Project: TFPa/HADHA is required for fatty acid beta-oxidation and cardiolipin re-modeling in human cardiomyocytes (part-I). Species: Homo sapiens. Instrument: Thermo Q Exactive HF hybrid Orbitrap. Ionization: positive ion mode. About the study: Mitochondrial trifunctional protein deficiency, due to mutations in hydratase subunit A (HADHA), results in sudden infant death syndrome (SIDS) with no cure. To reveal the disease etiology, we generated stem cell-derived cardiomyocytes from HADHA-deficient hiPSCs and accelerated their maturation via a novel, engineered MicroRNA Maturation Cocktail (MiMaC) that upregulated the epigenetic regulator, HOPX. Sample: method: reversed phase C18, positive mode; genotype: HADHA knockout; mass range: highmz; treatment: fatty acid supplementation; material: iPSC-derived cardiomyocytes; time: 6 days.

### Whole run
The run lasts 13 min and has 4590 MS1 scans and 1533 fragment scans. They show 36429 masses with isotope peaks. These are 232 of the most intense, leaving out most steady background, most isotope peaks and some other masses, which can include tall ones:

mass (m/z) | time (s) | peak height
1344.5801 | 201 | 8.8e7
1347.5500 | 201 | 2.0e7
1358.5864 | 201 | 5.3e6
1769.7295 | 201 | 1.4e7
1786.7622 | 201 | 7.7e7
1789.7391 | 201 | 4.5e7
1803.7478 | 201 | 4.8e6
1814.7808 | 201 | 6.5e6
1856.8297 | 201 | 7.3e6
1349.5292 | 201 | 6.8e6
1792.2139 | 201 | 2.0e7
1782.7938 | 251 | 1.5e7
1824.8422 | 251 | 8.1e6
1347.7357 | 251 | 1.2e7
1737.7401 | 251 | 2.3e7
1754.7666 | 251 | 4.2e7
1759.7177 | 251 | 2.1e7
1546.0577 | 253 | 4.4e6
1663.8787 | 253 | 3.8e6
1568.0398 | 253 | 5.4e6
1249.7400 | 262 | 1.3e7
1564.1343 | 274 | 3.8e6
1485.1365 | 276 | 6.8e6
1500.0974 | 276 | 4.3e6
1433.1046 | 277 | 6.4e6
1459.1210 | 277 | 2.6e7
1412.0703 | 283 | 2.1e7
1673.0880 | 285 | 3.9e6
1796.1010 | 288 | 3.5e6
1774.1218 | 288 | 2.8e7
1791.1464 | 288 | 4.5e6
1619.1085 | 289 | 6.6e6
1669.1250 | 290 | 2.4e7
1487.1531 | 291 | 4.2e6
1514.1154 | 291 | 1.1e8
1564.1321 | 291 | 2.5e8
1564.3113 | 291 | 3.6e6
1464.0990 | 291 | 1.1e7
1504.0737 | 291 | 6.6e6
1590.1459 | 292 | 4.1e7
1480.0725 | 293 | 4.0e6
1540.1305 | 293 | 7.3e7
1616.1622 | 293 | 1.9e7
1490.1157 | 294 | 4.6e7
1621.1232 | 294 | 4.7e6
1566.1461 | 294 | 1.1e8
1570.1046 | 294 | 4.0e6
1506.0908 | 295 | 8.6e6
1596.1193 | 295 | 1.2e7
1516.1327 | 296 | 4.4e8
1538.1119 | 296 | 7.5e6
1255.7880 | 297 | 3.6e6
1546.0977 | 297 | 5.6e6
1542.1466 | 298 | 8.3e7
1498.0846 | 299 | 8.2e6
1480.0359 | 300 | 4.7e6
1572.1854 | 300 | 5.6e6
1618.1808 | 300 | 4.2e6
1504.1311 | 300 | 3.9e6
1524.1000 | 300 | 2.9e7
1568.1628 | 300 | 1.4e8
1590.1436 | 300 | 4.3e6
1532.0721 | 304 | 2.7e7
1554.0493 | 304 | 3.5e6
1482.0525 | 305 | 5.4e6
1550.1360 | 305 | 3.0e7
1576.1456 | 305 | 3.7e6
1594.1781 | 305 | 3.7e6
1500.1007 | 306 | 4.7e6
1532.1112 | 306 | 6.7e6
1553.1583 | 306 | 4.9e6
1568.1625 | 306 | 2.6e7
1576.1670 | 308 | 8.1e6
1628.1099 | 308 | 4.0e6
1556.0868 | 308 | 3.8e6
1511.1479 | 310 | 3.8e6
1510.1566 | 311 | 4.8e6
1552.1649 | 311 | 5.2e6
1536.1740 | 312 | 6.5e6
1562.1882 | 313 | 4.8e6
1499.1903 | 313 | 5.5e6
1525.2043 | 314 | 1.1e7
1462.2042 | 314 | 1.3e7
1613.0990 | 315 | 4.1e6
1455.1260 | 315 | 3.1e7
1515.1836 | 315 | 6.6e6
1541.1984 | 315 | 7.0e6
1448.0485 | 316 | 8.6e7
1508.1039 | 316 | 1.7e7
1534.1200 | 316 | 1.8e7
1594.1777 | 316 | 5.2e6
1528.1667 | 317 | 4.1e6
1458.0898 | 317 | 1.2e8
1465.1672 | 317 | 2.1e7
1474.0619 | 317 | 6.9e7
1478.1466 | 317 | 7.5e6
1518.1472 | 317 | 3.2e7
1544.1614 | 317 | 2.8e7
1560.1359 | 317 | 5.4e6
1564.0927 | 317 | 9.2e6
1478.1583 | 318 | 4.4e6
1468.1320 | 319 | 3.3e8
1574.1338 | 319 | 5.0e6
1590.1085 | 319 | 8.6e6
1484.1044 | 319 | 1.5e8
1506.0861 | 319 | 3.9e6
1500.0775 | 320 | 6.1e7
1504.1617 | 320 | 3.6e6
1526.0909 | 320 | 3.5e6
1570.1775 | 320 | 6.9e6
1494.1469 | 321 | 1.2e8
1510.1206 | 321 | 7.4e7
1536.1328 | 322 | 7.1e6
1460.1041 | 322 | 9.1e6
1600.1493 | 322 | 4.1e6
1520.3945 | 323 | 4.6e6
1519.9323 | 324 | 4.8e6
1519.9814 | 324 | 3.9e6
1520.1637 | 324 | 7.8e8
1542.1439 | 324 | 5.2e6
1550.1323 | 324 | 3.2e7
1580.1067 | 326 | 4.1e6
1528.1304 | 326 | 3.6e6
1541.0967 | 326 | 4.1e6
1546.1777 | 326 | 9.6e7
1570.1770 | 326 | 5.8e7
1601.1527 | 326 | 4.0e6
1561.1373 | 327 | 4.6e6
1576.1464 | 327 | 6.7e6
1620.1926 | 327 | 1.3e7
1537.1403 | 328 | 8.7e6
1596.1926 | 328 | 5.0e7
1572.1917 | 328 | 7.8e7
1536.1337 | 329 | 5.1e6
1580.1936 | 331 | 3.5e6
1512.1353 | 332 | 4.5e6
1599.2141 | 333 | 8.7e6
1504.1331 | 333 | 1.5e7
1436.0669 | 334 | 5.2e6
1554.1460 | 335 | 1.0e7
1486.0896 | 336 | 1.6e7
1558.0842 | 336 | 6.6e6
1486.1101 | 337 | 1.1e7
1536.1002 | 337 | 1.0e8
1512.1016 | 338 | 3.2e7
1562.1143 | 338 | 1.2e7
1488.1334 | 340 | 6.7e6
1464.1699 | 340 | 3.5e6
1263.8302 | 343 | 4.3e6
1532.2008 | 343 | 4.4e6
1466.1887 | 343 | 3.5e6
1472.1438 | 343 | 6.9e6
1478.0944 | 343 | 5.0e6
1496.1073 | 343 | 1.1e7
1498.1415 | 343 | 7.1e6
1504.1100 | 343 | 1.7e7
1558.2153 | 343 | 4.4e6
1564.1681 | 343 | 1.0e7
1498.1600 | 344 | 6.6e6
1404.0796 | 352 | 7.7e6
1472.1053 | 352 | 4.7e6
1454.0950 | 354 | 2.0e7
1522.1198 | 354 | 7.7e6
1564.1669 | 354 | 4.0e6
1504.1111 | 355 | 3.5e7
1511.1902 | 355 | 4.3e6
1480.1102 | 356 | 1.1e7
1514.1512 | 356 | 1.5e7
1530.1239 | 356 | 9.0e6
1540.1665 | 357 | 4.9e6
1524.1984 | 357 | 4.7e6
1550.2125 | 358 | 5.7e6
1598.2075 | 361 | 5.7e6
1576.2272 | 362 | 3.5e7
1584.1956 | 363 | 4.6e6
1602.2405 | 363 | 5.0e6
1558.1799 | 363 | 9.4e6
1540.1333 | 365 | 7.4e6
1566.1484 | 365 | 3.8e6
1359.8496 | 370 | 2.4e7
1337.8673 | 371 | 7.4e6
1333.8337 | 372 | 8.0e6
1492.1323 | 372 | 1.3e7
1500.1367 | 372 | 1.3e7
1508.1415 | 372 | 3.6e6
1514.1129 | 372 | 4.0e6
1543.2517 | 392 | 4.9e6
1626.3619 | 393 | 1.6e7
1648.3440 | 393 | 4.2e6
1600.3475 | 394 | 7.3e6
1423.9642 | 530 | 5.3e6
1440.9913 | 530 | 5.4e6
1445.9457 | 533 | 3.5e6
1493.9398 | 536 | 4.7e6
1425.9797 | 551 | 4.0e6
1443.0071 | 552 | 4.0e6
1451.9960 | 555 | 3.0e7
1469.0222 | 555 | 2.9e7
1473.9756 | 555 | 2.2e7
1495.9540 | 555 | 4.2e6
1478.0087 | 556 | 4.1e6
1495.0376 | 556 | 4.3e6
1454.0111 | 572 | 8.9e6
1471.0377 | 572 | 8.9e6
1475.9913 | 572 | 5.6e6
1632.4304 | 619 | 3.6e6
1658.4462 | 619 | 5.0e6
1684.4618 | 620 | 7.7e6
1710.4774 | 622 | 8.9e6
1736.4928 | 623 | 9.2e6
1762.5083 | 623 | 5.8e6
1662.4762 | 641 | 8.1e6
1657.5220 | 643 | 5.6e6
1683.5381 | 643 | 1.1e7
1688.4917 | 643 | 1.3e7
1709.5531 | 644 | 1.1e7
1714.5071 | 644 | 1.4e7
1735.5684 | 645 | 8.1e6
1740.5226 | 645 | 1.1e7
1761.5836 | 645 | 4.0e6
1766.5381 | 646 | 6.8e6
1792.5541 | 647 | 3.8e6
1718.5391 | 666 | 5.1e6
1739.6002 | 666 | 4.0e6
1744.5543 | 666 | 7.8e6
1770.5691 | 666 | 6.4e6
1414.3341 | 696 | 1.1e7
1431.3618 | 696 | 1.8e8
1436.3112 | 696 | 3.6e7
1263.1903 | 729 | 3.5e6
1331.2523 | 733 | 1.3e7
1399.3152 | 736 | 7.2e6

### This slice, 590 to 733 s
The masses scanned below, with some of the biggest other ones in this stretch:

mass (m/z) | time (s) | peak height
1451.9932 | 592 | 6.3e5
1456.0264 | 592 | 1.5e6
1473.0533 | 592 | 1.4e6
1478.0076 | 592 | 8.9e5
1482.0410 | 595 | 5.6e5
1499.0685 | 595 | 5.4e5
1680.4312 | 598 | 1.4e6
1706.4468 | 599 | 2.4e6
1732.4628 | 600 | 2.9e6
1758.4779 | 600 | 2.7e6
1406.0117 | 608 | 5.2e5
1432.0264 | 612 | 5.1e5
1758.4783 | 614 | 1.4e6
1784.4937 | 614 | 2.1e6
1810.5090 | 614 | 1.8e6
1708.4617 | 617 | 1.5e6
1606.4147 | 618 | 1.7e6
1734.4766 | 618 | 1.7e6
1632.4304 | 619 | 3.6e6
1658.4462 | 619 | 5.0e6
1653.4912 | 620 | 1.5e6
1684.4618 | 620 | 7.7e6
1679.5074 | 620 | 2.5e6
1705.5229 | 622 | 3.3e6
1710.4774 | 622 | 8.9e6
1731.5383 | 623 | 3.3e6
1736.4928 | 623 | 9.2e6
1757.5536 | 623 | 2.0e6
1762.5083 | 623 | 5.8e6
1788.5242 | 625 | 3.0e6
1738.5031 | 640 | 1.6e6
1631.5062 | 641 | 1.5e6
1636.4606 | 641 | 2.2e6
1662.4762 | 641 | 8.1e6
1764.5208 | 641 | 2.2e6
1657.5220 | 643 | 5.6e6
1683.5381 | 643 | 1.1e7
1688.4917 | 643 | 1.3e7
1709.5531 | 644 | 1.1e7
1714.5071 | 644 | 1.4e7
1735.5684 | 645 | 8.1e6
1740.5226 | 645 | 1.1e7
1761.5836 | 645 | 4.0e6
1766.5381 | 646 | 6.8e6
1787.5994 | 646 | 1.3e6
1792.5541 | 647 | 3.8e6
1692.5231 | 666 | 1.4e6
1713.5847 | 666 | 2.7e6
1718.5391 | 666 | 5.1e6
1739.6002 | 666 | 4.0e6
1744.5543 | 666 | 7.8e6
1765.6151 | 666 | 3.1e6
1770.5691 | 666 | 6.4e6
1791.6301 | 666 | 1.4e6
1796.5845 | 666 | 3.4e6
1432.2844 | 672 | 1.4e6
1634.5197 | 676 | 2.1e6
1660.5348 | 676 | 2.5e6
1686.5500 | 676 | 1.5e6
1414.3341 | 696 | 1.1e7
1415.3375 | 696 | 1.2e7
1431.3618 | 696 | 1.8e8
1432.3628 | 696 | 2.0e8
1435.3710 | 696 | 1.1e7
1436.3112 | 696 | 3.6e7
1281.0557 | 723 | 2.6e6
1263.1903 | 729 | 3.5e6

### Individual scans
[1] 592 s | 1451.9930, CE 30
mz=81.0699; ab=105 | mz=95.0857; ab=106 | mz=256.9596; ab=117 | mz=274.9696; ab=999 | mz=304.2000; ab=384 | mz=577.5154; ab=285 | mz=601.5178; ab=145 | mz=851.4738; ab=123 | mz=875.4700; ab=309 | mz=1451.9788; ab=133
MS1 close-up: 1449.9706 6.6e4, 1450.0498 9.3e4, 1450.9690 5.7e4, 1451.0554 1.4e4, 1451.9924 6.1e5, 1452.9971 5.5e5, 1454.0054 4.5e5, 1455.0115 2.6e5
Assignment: Tentatively the lipid CL 70:4 (C79H146O17P2, [M+Na]+). This ion alone may not settle the call.
Peaks: 81.0699 C6H9+; 95.0857 C7H11+; 256.9596 C3H8NaO8P2+; 274.9696 C3H10NaO9P2+; 1451.9788 precursor

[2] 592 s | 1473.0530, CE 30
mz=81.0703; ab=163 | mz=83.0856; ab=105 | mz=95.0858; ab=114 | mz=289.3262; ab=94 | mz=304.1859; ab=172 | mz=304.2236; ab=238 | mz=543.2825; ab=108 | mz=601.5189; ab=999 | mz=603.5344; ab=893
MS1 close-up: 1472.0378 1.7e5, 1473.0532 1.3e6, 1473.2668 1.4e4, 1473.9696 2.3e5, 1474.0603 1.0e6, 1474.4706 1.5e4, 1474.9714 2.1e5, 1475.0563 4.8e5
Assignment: The ion is C81H152NO17P2+. Some main peaks are unassigned, so the spectrum may be mixed.

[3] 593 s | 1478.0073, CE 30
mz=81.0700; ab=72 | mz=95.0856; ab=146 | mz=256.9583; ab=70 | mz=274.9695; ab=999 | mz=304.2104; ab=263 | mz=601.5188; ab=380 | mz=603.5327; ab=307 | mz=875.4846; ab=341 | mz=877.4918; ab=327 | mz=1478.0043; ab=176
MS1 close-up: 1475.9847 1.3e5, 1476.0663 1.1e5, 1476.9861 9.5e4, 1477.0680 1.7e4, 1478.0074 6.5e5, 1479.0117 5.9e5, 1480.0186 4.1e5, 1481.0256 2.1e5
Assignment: Comes out with scan 2, and the two masses fit one molecule, C81H148O17P2, as [M+NH4]+ there and [M+Na]+ here. So this ion is probably C81H148NaO17P2+.

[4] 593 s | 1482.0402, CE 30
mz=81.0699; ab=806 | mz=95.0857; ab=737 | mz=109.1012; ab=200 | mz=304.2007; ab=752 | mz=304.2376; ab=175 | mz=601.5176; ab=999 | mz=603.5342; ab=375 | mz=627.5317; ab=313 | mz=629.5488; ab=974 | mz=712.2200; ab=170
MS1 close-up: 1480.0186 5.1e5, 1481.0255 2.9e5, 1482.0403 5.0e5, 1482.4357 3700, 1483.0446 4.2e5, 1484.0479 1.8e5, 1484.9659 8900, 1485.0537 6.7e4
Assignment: Ion formula probably C83H151O17P2+. This ion alone may not settle the call. Some main peaks are unassigned, so the spectrum may be mixed.

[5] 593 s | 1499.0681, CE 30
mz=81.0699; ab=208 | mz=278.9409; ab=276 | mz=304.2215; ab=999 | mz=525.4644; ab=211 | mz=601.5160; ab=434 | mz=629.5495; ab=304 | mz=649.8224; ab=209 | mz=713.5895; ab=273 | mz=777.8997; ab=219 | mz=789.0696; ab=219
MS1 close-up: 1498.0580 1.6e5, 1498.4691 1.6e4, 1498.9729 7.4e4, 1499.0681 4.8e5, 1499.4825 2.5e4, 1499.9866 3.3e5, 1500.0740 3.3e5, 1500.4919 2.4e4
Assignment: Ion formula probably C83H154NO17P2+. This scan alone may not settle the call. Some main peaks are unassigned, so the spectrum may be mixed.

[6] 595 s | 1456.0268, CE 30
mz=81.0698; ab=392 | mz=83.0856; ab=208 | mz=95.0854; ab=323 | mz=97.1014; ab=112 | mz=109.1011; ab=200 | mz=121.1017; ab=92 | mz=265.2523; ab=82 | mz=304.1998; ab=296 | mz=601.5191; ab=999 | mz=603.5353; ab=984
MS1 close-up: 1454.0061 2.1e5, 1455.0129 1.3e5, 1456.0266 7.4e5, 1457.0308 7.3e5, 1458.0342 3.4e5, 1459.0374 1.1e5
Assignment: Appears at about the same time as scan 2, and the two masses fit one molecule, C81H148O17P2, as [M+NH4]+ there and [M+H]+ here. So this ion is probably C81H149O17P2+.

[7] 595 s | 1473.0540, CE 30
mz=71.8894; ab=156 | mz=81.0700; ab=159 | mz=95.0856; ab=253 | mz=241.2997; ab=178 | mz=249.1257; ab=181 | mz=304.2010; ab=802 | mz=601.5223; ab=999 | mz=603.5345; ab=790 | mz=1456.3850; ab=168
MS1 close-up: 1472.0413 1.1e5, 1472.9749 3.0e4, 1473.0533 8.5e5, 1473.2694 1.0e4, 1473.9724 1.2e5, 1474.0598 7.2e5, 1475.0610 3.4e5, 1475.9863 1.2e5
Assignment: The ion is C81H152NO17P2+. Some main peaks are unassigned, so the spectrum may be mixed.

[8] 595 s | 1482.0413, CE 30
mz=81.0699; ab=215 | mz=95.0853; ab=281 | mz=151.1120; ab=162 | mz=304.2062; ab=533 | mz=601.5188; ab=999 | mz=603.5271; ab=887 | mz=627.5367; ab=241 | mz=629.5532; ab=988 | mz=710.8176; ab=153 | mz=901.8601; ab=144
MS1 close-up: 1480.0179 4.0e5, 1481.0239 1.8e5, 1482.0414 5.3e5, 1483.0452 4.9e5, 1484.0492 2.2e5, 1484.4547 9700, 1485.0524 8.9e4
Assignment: Ion formula probably C83H151O17P2+. Some main peaks are unassigned, so the spectrum may be mixed.

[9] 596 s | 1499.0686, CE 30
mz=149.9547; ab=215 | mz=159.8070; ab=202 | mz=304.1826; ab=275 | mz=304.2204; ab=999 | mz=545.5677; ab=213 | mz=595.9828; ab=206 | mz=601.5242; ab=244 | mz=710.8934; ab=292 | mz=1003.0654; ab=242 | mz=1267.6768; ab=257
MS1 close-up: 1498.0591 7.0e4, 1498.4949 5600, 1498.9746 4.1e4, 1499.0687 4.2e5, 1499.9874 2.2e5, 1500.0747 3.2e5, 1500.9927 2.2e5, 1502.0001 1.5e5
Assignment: Ion formula probably C83H154NO17P2+.

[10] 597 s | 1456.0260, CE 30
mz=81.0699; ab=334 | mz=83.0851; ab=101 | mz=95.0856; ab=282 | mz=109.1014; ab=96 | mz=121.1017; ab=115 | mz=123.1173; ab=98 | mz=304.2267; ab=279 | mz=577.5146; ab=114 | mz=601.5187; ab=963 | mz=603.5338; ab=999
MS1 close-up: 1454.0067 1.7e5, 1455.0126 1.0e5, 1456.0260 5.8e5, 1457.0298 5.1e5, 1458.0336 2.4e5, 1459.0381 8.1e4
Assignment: Appears at about the same time as scan 2, and the two masses fit one molecule, C81H148O17P2, as [M+NH4]+ there and [M+H]+ here. So this ion is probably C81H149O17P2+.

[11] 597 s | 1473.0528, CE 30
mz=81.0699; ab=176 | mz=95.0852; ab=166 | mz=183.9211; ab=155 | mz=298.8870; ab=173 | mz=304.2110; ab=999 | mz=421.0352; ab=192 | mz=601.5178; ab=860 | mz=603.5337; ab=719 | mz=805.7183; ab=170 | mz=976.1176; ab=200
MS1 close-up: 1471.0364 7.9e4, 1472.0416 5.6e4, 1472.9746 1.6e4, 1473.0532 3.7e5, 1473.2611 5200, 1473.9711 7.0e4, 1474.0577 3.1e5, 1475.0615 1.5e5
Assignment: Ion formula probably C81H152NO17P2+. Some main peaks are unassigned, so the spectrum may be mixed.

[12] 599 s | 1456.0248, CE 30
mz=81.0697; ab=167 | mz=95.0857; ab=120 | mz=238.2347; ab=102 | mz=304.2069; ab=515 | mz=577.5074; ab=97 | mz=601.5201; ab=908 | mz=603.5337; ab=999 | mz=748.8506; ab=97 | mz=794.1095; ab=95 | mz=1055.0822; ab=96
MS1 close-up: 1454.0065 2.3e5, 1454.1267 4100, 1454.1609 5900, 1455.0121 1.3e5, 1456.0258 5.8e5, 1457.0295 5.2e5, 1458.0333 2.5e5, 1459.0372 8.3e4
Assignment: Elutes with scan 2, and the two masses fit one molecule, C81H148O17P2, as [M+NH4]+ there and [M+H]+ here. That would make the ion C81H149O17P2+.

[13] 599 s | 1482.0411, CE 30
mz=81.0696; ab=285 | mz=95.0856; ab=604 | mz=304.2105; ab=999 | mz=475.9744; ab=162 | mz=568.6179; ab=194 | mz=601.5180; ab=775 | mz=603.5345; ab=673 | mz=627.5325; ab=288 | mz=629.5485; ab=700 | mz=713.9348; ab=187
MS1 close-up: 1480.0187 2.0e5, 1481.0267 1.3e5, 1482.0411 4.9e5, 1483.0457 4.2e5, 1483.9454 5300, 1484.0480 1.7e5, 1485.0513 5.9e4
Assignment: Ion formula probably C83H151O17P2+. This ion alone may not settle the call. Some main peaks are unassigned, so the spectrum may be mixed.

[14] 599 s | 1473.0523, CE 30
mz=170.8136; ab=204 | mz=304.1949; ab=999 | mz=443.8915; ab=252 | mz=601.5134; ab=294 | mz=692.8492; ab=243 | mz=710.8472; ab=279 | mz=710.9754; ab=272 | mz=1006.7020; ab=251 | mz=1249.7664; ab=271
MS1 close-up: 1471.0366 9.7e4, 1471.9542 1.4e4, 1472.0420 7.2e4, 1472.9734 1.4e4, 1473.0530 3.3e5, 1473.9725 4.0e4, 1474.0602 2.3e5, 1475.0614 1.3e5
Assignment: Ion formula probably C81H152NO17P2+. Some main peaks are unassigned, so the spectrum may be mixed.

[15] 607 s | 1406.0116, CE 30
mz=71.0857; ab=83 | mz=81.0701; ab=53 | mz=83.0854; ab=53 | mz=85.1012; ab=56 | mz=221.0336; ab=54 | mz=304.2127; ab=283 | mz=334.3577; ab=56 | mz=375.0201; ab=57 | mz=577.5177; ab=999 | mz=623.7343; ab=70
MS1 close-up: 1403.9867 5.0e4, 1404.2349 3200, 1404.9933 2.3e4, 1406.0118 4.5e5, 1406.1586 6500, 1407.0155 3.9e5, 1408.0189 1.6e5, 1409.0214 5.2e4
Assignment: Ion formula probably C77H147O17P2+. Some main peaks are unassigned, so the spectrum may be mixed.

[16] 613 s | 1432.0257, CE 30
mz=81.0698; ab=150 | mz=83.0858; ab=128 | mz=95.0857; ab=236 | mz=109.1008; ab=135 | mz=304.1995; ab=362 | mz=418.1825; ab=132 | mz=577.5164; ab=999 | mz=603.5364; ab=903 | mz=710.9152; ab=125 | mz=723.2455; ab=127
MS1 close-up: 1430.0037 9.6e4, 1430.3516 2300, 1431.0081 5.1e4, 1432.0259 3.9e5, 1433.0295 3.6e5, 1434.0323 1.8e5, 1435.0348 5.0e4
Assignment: The ion is C79H149O17P2+. Some main peaks are unassigned, so the spectrum may be mixed.

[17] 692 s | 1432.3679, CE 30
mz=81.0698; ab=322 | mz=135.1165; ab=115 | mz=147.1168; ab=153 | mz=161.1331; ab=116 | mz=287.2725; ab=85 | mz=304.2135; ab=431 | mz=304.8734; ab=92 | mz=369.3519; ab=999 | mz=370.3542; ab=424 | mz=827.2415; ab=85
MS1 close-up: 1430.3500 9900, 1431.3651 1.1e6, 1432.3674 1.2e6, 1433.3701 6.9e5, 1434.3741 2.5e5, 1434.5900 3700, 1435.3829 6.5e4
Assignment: By mass alone: 161.1331 C12H17+, 147.1168 C11H15+, 135.1165 C10H15+, 81.0698 C6H9+.

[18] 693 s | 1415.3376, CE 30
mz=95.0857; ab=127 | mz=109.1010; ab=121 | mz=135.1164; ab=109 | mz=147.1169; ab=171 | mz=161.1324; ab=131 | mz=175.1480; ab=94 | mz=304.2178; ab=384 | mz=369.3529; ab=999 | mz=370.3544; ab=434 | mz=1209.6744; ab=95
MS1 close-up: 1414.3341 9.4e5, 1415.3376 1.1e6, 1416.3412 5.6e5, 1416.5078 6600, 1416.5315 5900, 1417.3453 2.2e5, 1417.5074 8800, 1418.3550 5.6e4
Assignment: By mass alone: 161.1324 C12H17+, 147.1169 C11H15+, 135.1164 C10H15+, 109.1010 C8H13+, 95.0857 C7H11+.

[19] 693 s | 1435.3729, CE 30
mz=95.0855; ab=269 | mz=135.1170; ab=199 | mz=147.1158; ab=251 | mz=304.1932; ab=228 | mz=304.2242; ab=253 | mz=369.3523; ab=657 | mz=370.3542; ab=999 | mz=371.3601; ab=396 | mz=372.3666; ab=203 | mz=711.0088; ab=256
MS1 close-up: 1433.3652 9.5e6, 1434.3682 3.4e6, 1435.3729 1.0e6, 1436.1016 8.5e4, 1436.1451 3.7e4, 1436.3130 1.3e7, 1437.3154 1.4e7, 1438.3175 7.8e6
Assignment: By mass alone: 135.1170 C10H15+, 95.0855 C7H11+.

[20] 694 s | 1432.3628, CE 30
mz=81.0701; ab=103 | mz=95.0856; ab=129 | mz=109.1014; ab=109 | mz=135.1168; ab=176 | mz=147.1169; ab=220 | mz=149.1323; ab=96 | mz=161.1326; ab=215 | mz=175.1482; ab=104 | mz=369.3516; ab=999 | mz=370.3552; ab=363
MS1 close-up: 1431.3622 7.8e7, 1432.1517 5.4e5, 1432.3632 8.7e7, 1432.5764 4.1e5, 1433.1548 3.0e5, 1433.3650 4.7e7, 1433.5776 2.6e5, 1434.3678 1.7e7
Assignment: By mass alone: 161.1326 C12H17+, 149.1323 C11H17+, 147.1169 C11H15+, 135.1168 C10H15+, 109.1014 C8H13+, 95.0856 C7H11+, 81.0701 C6H9+.

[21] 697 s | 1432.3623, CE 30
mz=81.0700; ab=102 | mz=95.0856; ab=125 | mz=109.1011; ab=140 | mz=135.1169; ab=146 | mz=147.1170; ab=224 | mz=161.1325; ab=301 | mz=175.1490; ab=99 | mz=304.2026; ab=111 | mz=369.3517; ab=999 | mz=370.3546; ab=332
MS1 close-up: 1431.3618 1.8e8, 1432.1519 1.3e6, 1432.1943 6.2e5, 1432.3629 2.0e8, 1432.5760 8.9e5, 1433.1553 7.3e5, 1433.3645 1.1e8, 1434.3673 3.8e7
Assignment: By mass alone: 161.1325 C12H17+, 147.1170 C11H15+, 135.1169 C10H15+, 109.1011 C8H13+, 95.0856 C7H11+, 81.0700 C6H9+.

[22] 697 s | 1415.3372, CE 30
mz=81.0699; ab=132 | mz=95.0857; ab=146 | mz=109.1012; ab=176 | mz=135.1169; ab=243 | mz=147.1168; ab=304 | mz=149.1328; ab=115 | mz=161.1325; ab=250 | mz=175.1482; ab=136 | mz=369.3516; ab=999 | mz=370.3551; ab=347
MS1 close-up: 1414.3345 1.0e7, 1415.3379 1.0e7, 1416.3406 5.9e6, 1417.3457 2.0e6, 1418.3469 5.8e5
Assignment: By mass alone: 161.1325 C12H17+, 149.1328 C11H17+, 147.1168 C11H15+, 135.1169 C10H15+, 109.1012 C8H13+, 95.0857 C7H11+, 81.0699 C6H9+.

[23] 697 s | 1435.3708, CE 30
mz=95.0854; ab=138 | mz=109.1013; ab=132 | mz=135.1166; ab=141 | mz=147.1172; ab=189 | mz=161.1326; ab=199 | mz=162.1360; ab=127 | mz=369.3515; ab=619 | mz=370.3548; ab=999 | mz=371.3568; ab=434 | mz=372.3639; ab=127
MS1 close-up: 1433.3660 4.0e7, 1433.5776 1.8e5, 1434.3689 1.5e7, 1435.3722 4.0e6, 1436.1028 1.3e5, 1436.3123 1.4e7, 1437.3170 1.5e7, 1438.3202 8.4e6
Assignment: By mass alone: 161.1326 C12H17+, 147.1172 C11H15+, 135.1166 C10H15+, 109.1013 C8H13+, 95.0854 C7H11+.

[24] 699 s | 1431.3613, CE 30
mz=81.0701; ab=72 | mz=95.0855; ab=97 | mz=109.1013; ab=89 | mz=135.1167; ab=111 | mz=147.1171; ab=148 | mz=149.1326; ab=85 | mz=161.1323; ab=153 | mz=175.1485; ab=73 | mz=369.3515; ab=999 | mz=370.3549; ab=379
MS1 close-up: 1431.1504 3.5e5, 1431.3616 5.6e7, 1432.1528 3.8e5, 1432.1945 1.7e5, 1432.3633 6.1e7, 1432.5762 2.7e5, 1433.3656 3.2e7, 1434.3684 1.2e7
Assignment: By mass alone: 161.1323 C12H17+, 149.1326 C11H17+, 147.1171 C11H15+, 135.1167 C10H15+, 109.1013 C8H13+, 95.0855 C7H11+, 81.0701 C6H9+.

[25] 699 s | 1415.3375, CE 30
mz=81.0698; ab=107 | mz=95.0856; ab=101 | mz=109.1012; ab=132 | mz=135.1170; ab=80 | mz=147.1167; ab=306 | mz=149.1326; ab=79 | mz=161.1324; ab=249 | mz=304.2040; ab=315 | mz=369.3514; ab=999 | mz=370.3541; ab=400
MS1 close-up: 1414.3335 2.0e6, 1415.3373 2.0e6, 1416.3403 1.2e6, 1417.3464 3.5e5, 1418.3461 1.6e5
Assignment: By mass alone: 161.1324 C12H17+, 149.1326 C11H17+, 147.1167 C11H15+, 135.1170 C10H15+, 109.1012 C8H13+, 95.0856 C7H11+, 81.0698 C6H9+.

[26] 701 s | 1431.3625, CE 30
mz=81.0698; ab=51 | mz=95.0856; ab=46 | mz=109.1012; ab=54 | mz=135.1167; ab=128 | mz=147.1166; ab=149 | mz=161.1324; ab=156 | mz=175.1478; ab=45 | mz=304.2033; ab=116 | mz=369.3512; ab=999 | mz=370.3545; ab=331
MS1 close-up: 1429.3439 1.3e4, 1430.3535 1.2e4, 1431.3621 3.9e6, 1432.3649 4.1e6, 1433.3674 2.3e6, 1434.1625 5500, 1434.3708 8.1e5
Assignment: By mass alone: 161.1324 C12H17+, 147.1166 C11H15+, 135.1167 C10H15+, 109.1012 C8H13+, 81.0698 C6H9+.

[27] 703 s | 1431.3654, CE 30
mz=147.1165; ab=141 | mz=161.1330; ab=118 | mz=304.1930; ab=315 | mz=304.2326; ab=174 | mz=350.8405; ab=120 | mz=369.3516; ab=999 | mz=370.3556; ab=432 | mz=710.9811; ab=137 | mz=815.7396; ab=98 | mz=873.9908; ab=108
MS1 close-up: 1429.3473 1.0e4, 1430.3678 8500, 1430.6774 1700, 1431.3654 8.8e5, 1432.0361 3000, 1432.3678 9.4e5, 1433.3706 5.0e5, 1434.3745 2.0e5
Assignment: By mass alone: 161.1330 C12H17+, 147.1165 C11H15+.

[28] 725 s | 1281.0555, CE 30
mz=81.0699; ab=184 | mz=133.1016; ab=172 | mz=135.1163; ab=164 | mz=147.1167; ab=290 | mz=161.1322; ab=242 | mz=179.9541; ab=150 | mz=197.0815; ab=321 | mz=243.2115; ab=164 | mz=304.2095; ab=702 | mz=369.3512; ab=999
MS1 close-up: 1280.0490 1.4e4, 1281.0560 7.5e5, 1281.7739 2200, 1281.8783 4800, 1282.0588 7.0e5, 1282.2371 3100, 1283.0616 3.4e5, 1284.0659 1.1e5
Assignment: By mass alone: 161.1322 C12H17+, 147.1167 C11H15+, 135.1163 C10H15+, 133.1016 C10H13+, 81.0699 C6H9+.

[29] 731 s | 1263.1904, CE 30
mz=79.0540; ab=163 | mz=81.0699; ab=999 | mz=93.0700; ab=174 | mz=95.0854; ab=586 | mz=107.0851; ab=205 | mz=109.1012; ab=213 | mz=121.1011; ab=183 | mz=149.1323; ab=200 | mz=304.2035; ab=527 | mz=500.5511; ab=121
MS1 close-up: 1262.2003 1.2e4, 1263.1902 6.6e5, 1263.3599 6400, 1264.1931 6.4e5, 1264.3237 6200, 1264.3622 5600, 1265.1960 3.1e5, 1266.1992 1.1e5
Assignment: By mass alone: 149.1323 C11H17+, 121.1011 C9H13+, 109.1012 C8H13+, 107.0851 C8H11+, 95.0854 C7H11+, 93.0700 C7H9+, 81.0699 C6H9+, 79.0540 C6H7+.

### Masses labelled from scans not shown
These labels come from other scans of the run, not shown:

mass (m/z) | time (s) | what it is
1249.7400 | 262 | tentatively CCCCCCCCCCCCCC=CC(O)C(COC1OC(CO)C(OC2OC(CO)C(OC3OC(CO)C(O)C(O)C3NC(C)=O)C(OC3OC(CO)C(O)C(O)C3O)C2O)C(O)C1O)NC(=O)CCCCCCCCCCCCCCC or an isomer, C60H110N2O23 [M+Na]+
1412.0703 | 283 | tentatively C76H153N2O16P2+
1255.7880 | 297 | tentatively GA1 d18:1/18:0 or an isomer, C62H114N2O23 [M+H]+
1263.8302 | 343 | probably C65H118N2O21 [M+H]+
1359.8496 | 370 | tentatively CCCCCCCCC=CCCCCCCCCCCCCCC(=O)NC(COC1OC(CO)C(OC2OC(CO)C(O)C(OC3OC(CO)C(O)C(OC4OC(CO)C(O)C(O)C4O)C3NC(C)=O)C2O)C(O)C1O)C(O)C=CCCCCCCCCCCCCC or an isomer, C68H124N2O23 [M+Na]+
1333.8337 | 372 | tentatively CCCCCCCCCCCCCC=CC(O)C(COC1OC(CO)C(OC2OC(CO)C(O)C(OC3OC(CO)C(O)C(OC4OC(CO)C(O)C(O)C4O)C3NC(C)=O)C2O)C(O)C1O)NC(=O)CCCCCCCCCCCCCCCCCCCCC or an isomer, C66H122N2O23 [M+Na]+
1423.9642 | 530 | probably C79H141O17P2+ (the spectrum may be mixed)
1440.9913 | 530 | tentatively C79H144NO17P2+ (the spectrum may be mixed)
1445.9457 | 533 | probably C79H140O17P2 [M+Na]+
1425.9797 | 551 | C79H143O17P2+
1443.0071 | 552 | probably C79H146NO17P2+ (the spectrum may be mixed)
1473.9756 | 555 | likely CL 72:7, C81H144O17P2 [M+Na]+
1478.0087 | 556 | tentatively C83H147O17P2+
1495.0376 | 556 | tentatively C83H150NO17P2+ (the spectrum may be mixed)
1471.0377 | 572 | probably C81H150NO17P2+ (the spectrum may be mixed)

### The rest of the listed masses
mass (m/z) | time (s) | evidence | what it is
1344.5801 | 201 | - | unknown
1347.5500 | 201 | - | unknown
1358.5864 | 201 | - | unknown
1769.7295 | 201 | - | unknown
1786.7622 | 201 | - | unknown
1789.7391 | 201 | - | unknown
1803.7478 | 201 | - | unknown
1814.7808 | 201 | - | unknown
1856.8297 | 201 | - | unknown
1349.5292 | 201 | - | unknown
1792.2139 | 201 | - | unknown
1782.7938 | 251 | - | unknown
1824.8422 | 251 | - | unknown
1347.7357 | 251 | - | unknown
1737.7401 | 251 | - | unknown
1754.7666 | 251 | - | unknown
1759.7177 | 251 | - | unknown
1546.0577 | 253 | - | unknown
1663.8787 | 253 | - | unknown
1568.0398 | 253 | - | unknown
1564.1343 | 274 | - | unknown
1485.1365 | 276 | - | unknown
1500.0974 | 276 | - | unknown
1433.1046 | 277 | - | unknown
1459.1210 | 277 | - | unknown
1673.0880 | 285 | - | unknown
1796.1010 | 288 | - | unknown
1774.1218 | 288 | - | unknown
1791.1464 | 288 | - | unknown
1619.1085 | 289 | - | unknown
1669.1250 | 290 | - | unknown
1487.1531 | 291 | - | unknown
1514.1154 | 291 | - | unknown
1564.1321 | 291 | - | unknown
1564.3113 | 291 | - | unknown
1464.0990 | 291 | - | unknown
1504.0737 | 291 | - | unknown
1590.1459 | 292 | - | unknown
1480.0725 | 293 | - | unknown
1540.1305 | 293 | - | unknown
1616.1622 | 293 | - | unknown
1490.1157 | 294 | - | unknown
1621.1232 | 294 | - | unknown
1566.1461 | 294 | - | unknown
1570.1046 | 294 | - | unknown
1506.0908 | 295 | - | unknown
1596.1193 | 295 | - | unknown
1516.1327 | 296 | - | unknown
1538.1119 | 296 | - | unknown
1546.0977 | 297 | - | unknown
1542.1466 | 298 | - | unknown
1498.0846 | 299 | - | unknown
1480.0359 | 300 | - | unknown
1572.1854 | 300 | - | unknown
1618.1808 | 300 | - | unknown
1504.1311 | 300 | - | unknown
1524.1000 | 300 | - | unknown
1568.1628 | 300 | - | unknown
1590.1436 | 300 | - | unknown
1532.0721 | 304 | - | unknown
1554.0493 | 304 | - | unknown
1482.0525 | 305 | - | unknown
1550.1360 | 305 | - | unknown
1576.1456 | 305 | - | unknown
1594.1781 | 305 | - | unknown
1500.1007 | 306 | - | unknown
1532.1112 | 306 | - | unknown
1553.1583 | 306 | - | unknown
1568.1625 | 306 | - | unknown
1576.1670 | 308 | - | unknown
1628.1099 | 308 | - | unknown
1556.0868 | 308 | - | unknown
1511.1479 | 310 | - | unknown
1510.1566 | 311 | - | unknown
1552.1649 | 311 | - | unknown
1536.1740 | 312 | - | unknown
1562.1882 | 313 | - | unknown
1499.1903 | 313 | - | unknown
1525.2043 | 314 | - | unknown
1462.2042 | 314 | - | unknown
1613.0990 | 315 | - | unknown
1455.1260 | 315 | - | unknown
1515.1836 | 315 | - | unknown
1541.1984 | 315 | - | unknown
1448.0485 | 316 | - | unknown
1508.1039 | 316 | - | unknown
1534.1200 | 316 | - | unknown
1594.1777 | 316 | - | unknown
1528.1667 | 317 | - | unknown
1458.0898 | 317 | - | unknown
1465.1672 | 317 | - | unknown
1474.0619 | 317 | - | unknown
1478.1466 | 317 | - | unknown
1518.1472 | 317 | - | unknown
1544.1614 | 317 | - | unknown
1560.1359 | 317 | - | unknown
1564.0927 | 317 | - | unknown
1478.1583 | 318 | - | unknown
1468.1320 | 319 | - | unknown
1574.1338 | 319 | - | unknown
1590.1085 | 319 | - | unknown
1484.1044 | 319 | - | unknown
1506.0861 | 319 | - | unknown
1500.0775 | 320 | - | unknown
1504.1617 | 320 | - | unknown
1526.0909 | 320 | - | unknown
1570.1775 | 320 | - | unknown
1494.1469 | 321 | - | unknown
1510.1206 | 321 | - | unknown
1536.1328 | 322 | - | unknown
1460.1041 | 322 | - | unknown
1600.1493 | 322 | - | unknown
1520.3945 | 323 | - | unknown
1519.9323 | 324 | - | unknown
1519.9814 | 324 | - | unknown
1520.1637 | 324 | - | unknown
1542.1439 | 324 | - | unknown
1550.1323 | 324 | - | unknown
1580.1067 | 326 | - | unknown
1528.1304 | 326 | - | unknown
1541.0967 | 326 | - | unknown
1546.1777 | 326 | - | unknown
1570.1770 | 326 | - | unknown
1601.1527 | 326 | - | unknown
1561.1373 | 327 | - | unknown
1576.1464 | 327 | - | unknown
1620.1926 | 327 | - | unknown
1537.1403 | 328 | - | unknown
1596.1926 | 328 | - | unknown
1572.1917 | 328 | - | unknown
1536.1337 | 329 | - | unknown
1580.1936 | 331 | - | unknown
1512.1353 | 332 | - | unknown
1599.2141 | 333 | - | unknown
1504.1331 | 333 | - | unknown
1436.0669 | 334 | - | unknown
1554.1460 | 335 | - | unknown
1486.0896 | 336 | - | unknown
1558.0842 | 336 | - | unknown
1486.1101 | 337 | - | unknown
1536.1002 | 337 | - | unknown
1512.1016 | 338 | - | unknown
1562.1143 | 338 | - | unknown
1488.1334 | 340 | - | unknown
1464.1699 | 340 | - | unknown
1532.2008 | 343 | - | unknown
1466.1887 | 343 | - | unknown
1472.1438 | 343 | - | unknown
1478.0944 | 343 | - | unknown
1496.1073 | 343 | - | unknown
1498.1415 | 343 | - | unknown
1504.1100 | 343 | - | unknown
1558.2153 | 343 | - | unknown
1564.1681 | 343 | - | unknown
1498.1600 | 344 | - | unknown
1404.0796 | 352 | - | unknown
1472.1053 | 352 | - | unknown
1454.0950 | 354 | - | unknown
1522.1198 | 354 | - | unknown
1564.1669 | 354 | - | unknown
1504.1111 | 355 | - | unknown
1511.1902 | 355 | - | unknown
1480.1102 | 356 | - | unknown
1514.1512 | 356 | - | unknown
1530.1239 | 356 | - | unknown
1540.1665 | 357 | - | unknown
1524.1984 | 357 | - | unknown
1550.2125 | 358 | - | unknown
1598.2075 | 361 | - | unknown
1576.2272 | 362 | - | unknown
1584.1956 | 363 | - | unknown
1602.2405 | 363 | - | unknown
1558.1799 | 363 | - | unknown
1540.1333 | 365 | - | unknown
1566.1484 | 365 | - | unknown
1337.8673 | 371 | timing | probably [M+H]+ of the molecule that gives 1359.8496 (C68H124N2O23)
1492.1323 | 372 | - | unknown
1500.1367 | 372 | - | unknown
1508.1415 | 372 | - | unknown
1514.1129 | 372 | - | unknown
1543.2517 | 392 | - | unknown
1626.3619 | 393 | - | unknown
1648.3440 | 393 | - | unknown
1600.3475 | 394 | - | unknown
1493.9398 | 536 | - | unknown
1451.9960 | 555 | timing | probably [M+H]+ of the molecule that gives 1473.9756 (likely CL 72:7)
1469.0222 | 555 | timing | probably [M+NH4]+ of the molecule that gives 1473.9756 (likely CL 72:7)
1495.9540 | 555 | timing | probably [M+2Na-H]+ of the molecule that gives 1473.9756 (likely CL 72:7)
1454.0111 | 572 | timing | probably [M+H]+ of the molecule that gives 1471.0377 (C81H146O17P2)
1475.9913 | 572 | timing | probably [M+Na]+ of the molecule that gives 1471.0377 (C81H146O17P2)
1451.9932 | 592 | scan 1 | tentatively CL 70:4, C79H146O17P2 [M+Na]+
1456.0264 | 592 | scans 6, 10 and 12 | probably C81H149O17P2+ (the spectrum may be mixed), which with 1478.0076 and 1473.0533 fits [M+H]+ of C81H148O17P2
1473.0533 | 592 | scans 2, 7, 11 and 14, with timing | probably [M+NH4]+ of the molecule that gives 1456.0264 (C81H148O17P2)
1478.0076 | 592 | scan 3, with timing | probably [M+Na]+ of the molecule that gives 1456.0264 (C81H148O17P2)
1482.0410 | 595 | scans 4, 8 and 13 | tentatively C83H151O17P2+ (the spectrum may be mixed)
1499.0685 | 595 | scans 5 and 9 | tentatively C83H154NO17P2+ (the spectrum may be mixed)
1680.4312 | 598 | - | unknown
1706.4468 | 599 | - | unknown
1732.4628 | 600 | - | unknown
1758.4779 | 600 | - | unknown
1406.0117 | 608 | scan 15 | tentatively C77H147O17P2+ (the spectrum may be mixed)
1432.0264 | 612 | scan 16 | probably C79H149O17P2+ (the spectrum may be mixed)
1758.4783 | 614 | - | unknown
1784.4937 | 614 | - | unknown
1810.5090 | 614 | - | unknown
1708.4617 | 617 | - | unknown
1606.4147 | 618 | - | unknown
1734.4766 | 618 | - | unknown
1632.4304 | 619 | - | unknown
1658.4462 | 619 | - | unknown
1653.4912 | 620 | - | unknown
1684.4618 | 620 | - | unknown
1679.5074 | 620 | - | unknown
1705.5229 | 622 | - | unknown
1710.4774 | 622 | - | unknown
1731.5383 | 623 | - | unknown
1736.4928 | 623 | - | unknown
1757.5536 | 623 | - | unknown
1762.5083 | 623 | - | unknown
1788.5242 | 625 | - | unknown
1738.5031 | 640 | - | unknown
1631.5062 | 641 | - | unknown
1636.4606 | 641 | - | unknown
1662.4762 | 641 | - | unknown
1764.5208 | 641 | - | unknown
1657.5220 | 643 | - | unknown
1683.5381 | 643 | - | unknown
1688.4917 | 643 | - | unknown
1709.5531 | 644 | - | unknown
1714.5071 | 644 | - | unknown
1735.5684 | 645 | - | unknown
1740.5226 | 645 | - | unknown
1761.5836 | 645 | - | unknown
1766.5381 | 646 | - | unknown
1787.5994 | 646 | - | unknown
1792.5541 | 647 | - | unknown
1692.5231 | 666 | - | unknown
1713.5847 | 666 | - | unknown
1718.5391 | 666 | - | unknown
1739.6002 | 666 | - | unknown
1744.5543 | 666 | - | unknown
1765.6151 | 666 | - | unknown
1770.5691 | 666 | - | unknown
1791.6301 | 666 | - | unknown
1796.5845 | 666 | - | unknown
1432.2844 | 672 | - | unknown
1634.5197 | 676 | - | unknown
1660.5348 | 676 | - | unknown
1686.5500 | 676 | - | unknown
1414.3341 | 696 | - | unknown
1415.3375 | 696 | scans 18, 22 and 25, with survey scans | probably an isotope peak of 1414.3341
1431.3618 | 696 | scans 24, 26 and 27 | unknown
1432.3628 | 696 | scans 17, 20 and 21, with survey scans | probably an isotope peak of 1431.3618
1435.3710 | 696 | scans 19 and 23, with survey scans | probably an isotope peak of 1431.3618
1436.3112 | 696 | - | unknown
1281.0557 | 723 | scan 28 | unknown
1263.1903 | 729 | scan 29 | unknown
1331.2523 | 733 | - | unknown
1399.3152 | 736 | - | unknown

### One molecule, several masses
- At 370 s, 2 masses probably come from one molecule, tentatively CCCCCCCCC=CCCCCCCCCCCCCCC(=O)NC(COC1OC(CO)C(OC2OC(CO)C(O)C(OC3OC(CO)C(O)C(OC4OC(CO)C(O)C(O)C4O)C3NC(C)=O)C2O)C(O)C1O)C(O)C=CCCCCCCCCCCCCC or an isomer (C68H124N2O23): 1359.8496 [M+Na]+ and 1337.8673 [M+H]+.
- At 555 s, 4 masses probably come from one molecule, likely CL 72:7 (C81H144O17P2): 1473.9756 [M+Na]+, 1451.9960 [M+H]+, 1469.0222 [M+NH4]+ and 1495.9540 [M+2Na-H]+.
- At 572 s, 3 masses probably come from one molecule, C81H146O17P2: 1471.0377 [M+NH4]+, 1454.0111 [M+H]+ and 1475.9913 [M+Na]+.
- At 592 s, 3 masses probably come from one molecule, C81H148O17P2: 1456.0264 [M+H]+, 1478.0076 [M+Na]+ and 1473.0533 [M+NH4]+.